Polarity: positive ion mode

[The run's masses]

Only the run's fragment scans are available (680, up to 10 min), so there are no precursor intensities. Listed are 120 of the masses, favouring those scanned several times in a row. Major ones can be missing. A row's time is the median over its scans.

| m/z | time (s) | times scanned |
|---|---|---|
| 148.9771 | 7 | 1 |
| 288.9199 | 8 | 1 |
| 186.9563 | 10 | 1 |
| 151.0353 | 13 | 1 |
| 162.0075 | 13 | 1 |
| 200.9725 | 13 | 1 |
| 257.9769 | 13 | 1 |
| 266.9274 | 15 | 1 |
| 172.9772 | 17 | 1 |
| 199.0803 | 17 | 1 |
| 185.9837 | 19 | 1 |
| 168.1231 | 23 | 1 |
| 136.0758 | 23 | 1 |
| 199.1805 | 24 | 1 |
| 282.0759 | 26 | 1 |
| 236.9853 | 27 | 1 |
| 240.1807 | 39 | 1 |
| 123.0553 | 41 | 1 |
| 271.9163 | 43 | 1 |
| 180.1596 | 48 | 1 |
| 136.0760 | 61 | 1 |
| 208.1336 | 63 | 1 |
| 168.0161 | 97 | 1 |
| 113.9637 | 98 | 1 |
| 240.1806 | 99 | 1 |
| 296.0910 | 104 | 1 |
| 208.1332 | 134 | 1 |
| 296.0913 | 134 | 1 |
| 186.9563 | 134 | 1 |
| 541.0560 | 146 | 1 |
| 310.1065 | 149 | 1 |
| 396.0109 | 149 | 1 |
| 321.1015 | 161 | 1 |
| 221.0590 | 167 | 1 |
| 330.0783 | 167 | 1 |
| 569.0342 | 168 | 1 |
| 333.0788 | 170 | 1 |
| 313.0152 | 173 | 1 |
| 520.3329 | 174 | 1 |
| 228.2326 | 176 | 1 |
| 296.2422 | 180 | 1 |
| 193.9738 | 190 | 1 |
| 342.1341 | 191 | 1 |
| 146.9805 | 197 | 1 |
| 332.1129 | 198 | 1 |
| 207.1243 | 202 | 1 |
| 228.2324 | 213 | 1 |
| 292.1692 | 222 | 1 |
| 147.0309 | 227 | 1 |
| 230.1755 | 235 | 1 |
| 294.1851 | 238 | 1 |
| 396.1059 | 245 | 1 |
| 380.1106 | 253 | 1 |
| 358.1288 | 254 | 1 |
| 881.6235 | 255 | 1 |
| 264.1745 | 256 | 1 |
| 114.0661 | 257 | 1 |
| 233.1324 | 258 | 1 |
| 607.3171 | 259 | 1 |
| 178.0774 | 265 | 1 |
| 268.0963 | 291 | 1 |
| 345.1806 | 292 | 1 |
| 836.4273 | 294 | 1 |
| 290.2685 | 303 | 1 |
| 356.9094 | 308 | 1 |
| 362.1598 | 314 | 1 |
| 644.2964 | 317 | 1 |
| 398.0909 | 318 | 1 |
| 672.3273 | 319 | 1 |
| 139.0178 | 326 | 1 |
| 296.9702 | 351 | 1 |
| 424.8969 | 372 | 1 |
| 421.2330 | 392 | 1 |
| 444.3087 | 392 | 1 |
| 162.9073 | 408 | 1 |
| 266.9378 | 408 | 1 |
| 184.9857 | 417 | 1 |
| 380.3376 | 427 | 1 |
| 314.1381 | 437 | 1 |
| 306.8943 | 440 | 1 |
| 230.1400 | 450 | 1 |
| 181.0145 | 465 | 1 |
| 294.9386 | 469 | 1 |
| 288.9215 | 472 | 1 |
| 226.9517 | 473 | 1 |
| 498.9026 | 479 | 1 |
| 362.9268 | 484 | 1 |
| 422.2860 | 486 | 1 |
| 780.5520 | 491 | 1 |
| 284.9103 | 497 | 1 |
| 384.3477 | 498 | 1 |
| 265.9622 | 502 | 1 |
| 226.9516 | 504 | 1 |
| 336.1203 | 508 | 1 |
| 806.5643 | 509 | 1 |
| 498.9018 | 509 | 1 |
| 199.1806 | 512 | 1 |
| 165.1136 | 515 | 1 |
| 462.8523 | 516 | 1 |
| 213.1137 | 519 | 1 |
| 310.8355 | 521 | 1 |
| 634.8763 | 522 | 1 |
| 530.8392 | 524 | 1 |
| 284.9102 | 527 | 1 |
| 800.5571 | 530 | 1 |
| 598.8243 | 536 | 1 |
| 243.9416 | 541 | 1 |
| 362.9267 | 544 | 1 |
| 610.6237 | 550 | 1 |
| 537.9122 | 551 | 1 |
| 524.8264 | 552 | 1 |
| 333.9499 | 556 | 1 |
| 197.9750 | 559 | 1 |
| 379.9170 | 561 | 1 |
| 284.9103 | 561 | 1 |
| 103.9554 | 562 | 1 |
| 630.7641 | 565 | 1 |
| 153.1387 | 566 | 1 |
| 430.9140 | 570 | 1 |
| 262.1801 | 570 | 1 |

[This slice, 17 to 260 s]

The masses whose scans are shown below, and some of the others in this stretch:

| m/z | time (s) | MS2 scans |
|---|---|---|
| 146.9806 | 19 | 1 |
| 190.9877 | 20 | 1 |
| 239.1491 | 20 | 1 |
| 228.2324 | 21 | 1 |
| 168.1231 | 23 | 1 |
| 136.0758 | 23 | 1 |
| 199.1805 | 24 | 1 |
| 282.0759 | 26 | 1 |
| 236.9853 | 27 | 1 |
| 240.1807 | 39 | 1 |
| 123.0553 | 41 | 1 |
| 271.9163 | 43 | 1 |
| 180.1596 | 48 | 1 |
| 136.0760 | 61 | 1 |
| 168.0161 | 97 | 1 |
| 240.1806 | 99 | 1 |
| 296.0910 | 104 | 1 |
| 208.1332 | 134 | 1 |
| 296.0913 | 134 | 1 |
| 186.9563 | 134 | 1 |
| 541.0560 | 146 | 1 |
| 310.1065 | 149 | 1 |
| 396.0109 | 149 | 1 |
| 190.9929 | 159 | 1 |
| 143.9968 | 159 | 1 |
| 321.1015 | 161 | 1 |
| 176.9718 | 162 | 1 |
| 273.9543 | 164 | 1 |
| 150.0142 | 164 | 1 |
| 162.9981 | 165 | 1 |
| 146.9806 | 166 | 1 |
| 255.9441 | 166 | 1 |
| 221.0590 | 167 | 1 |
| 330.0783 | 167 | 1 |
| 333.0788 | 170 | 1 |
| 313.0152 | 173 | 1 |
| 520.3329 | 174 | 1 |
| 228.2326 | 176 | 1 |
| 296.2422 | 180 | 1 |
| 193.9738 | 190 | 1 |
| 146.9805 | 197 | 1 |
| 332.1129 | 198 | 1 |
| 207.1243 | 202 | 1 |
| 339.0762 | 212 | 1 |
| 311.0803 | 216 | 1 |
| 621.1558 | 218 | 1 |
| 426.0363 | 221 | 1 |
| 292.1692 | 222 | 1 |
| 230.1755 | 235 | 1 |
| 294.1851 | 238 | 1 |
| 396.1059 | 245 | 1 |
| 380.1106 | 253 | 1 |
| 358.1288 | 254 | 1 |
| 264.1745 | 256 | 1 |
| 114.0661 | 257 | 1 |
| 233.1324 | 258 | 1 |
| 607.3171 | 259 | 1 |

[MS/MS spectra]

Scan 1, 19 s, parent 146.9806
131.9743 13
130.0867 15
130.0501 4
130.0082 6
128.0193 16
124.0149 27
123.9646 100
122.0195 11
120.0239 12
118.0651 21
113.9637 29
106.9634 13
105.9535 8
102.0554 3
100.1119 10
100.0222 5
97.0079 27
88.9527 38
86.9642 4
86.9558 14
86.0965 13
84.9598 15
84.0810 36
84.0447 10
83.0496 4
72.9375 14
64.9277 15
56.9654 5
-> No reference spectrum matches. No formula scored well.

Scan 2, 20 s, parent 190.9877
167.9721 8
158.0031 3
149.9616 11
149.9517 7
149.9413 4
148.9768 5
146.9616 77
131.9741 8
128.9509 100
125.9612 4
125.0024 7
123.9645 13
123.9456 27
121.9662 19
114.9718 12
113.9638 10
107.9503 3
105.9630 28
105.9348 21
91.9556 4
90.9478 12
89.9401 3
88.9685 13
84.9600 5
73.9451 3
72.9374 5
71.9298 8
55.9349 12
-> Reads as inorganic or metal-containing ion.

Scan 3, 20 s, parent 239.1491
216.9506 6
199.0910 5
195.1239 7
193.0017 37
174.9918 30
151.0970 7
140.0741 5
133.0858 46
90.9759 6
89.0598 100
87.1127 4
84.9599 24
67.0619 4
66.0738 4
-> Tentatively pentaethylene glycol, OCCOCCOCCOCCOCCO or a related isomer (C10H22O6, [M+H]+).
Peak assignments: 89.0598 C4H9O2+; 133.0858 C6H13O3+; 151.0970 C6H15O4+ (loss of C4H8O2)
Structure candidates for C10H22O6 [M+H]+, most likely first: pentaethylene glycol, OCCOCCOCCOCCOCCO 0.44; none of these 0.56

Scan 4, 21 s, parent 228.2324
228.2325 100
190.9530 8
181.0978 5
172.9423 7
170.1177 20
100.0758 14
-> Tentative composition C14H30NO+.

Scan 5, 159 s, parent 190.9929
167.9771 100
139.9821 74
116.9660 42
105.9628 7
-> Reads as inorganic or metal-containing ion.

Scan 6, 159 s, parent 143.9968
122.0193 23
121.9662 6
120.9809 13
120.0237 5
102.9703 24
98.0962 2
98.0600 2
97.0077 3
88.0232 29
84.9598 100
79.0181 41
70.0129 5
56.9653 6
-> Reads as inorganic or metal-containing ion. This scan alone may not settle the call.

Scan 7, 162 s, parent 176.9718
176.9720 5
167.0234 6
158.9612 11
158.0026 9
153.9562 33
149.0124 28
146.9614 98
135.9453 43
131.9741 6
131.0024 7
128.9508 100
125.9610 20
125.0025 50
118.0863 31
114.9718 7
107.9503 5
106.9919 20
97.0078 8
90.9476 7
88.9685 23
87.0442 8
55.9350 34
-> Reads as inorganic or metal-containing ion.

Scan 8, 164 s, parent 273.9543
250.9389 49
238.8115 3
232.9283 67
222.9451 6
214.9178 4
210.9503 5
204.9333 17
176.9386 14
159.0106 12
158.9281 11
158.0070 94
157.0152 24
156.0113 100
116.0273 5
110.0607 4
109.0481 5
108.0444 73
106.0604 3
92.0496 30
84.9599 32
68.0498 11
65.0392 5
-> Reads as inorganic or metal-containing ion. This scan alone may not settle the call.

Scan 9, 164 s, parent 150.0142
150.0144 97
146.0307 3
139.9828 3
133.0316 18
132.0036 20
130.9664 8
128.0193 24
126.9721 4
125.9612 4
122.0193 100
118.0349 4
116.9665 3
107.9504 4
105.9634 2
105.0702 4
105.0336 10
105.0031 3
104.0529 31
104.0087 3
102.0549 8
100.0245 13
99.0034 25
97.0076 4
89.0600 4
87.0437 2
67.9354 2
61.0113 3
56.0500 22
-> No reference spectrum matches. No formula scored well. Losses from the precursor: H2O to 132.0036, CO to 122.0193.

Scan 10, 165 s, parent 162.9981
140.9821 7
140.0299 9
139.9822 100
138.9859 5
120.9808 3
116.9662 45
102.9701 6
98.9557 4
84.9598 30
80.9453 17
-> Reads as inorganic or metal-containing ion. This scan alone may not settle the call.

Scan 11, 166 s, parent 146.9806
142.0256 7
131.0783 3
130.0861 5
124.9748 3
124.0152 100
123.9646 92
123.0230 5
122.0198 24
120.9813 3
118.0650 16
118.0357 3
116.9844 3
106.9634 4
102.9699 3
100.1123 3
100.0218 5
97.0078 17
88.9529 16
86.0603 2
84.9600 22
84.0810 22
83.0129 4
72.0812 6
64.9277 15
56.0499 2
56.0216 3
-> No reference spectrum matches. No formula scored well.

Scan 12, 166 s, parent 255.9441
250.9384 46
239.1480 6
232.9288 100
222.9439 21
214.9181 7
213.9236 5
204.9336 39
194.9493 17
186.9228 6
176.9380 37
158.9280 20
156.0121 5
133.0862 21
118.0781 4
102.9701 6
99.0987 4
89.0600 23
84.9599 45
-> Reads as inorganic or metal-containing ion.

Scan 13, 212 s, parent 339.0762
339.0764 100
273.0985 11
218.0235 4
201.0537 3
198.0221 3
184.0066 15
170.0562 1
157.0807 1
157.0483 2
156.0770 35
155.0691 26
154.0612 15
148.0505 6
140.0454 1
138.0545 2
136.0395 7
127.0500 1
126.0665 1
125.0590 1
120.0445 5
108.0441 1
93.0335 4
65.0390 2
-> Ion C13H15N4O5S+, likely [M+H]+ of C13H14N4O5S; structure open.
Peak assignments: 65.0390 C5H5+; 93.0335 C6H5O+; 120.0445 C7H6NO+; 136.0395 C7H6NO2+; 138.0545 C7H8NO2+; 148.0505 C7H6N3O+; 154.0612 C6H8N3O2+; 155.0691 C6H9N3O2+•; 156.0770 C6H10N3O2+; 184.0066 C7H6NO3S+; 198.0221 C8H8NO3S+; 218.0235 C6H8N3O4S+; 273.0985 C13H13N4O3+ (loss of H2O2S); 339.0764 C13H15N4O5S+ (precursor)
Structure candidates for C13H14N4O5S [M+H]+, most likely first: COc1cc(NS(=O)(=O)c2ccc(NC=O)cc2)nc(OC)n1 0.49; COc1cc(OC)nc(NS(=O)(=O)c2ccc(NC=O)cc2)n1 (in silico) 0.06; none of these 0.45

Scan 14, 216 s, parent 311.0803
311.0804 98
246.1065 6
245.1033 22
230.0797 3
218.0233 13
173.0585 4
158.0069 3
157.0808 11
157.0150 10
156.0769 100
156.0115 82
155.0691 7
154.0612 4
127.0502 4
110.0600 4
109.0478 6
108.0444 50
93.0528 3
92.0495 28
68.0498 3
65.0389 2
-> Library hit: Sulfadimethoxine; C12H14N4O4S; [M+H]+; COc1cc(NS(=O)(=O)c2ccc(N)cc2)nc(OC)n1. Could also be Sulfadoxine (COc1ncnc(NS(=O)(=O)c2ccc(N)cc2)c1OC).
Peak assignments: 65.0389 C5H5+; 68.0498 C4H6N+; 92.0495 C6H6N+; 108.0444 C6H6NO+; 110.0600 C6H8NO+; 127.0502 C5H7N2O2+; 154.0612 C6H8N3O2+; 156.0115 C6H6NO2S+; 156.0769 C6H10N3O2+; 218.0233 C6H8N3O4S+ (loss of C6H7N); 245.1033 C12H13N4O2+ (loss of H2O2S); 311.0804 C12H15N4O4S+ (precursor)

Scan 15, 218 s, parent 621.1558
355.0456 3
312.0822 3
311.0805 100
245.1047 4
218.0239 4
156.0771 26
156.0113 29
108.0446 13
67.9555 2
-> Comes out with scan 14, and the two masses fit one molecule, C12H14N4O4S, as [M+H]+ there and [2M+H]+ here. So this ion is probably C24H29N8O8S2+.
Peak assignments: 108.0446 C6H6NO+; 156.0113 C6H6NO2S+; 156.0771 C6H10N3O2+

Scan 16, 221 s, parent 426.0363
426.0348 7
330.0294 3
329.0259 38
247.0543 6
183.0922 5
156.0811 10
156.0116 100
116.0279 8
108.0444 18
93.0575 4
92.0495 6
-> Ion C15H16N5O4S3+, likely [M+H]+ of C15H15N5O4S3; structure open.
Peak assignments: 92.0495 C6H6N+; 108.0444 C6H6NO+; 116.0279 C3H6N3S+; 156.0116 C6H6NO2S+; 156.0811 C11H10N+; 247.0543 C12H11N2O2S+; 329.0259 C10H11N5O4S2+•; 426.0348 C15H16N5O4S3+ (precursor)
Structure candidates for C15H15N5O4S3 [M+H]+, most likely first: Cc1nnc(NS(=O)(=O)c2ccc(NS(=O)(=O)c3ccc(N)cc3)cc2)s1 (in silico) 0.22; none of these 0.78

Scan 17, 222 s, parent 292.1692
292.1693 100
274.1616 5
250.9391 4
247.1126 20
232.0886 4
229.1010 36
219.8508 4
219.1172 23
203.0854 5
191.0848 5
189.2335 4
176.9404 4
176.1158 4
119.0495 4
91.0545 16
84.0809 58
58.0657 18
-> Ion C20H22NO+, likely [M+H]+ of C20H21NO; structure open.
Peak assignments: 58.0657 C3H8N+; 84.0809 C5H10N+; 91.0545 C7H7+; 119.0495 C8H7O+; 191.0848 C15H11+; 203.0854 C16H11+ (loss of C4H11NO); 219.1172 C17H15+ (loss of C3H7NO); 229.1010 C18H13+; 247.1126 C18H15O+ (loss of C2H7N); 292.1693 C20H22NO+ (precursor)
Structure candidates for C20H21NO [M+H]+, most likely first: CN(C)CCC=C1c2ccccc2C2OC2c2ccccc21 0.24; CN(C)CCC=C1c2ccccc2CC(=O)c2ccccc21 (in silico) 0.14; none of these 0.62

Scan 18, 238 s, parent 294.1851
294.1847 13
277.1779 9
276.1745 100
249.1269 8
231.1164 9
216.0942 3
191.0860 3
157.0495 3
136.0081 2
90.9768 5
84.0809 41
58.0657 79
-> Ion C20H24NO+, likely [M+H]+ of C20H23NO; structure open.
Peak assignments: 58.0657 C3H8N+; 84.0809 C5H10N+; 231.1164 C18H15+; 249.1269 C18H17O+ (loss of C2H7N); 276.1745 C20H22N+ (loss of H2O); 294.1847 C20H24NO+ (precursor)
Structure candidates for C20H23NO [M+H]+, most likely first: E-10-Hydroxyamitriptyline, CN(C)CCC=C1c2ccccc2CC(O)c2ccccc21 0.61; CN(C)CCCC1(O)c2ccccc2C=Cc2ccccc21 0.07; none of these 0.32

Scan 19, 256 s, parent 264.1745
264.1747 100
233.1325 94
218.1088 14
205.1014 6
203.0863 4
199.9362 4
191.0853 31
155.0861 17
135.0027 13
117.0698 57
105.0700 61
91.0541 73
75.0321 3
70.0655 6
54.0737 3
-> Neutral formula C19H21N ([M+H]+); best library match Nortriptyline, SMILES CNCCC=C1c2ccccc2CCc2ccccc21. Regioisomers cannot be ruled out by MS2.
Peak assignments: 91.0541 C7H7+ benzyl/tropylium; 105.0700 C8H9+; 117.0698 C9H9+; 155.0861 C12H11+; 191.0853 C15H11+ (loss of C4H11N); 205.1014 C16H13+ (loss of C3H9N); 218.1088 C17H14+•; 233.1325 C18H17+ (loss of CH5N); 264.1747 C19H22N+ (precursor)

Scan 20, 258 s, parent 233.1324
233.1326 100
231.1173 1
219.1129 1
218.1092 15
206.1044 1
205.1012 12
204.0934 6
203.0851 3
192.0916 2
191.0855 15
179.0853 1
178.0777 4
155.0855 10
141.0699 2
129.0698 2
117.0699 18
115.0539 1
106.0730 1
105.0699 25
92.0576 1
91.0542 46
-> The ion is C18H17+.
Peak assignments: 91.0542 C7H7+; 105.0699 C8H9+; 117.0699 C9H9+; 129.0698 C10H9+; 155.0855 C12H11+ (loss of C6H6); 191.0855 C15H11+ (loss of C3H6); 203.0851 C16H11+ (loss of C2H6); 204.0934 C16H12+•; 205.1012 C16H13+ (loss of C2H4); 218.1092 C17H14+•; 233.1326 C18H17+ (precursor)

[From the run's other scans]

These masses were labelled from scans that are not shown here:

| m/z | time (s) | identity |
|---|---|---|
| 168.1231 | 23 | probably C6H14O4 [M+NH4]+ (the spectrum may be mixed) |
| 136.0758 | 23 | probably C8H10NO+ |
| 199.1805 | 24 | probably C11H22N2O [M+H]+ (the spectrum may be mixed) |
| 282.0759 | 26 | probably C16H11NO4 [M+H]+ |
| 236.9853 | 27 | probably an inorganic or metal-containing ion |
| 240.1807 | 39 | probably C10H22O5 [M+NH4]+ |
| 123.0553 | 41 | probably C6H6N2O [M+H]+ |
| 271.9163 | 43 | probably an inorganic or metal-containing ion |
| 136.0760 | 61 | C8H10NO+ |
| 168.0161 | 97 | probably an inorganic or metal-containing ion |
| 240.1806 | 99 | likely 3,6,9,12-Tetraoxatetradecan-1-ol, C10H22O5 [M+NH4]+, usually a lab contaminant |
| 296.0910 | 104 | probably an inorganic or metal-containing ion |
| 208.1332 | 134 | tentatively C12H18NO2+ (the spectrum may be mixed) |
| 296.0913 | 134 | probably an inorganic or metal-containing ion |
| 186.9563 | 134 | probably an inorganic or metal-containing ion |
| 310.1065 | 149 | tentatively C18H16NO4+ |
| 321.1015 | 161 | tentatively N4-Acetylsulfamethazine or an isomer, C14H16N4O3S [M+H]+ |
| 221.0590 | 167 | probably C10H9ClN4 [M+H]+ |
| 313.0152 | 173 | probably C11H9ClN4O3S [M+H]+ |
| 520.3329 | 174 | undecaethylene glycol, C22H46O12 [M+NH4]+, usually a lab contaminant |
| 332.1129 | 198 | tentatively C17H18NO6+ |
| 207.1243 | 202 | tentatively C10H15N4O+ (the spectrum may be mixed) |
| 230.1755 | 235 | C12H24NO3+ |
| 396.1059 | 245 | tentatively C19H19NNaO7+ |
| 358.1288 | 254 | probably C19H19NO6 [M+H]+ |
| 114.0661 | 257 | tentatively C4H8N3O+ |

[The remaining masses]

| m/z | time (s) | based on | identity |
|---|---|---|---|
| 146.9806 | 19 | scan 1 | unknown |
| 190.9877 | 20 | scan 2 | probably an inorganic or metal-containing ion |
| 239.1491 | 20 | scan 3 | tentatively pentaethylene glycol or an isomer, C10H22O6 [M+H]+, usually a lab contaminant |
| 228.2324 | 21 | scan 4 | tentatively C14H30NO+ |
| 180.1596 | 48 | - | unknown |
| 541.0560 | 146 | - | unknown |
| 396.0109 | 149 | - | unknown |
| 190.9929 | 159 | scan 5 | probably an inorganic or metal-containing ion |
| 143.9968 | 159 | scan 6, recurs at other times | probably an inorganic or metal-containing ion (perhaps background, or a peak's tail) |
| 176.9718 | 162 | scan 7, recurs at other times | probably an inorganic or metal-containing ion (perhaps background, or a peak's tail) |
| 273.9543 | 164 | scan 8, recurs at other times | probably an inorganic or metal-containing ion (perhaps background, or a peak's tail) |
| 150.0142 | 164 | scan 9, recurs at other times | unknown (perhaps background, or a peak's tail) |
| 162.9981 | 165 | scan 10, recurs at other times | probably an inorganic or metal-containing ion (perhaps background, or a peak's tail) |
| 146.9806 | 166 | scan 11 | unknown |
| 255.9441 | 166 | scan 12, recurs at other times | probably an inorganic or metal-containing ion (perhaps background, or a peak's tail) |
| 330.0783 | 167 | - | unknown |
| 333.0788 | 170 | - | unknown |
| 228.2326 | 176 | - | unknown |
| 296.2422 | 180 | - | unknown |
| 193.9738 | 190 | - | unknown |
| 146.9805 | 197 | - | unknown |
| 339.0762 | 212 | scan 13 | probably C13H14N4O5S [M+H]+ |
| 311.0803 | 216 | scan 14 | putatively Sulfadimethoxine or an isomer, C12H14N4O4S [M+H]+, often an added standard |
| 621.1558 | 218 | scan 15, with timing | probably [2M+H]+ of the molecule that gives 311.0803 (putatively Sulfadimethoxine or an isomer), often an added standard |
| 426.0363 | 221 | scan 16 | probably C15H15N5O4S3 [M+H]+ |
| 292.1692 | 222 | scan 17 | probably C20H21NO [M+H]+ |
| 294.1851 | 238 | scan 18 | probably C20H23NO [M+H]+ |
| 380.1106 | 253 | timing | probably [M+Na]+ of the molecule that gives 358.1288 (C19H19NO6) |
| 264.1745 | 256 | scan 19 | putatively Nortriptyline, C19H21N [M+H]+ |
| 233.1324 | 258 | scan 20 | C18H17+ |
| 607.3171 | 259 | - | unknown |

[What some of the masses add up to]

- At 216 s, 2 masses probably come from one molecule, putatively Sulfadimethoxine or an isomer (C12H14N4O4S), often an added standard: 311.0803 [M+H]+ and 621.1558 [2M+H]+.
- At 254 s, 2 masses probably come from one molecule, C19H19NO6: 358.1288 [M+H]+ and 380.1106 [M+Na]+.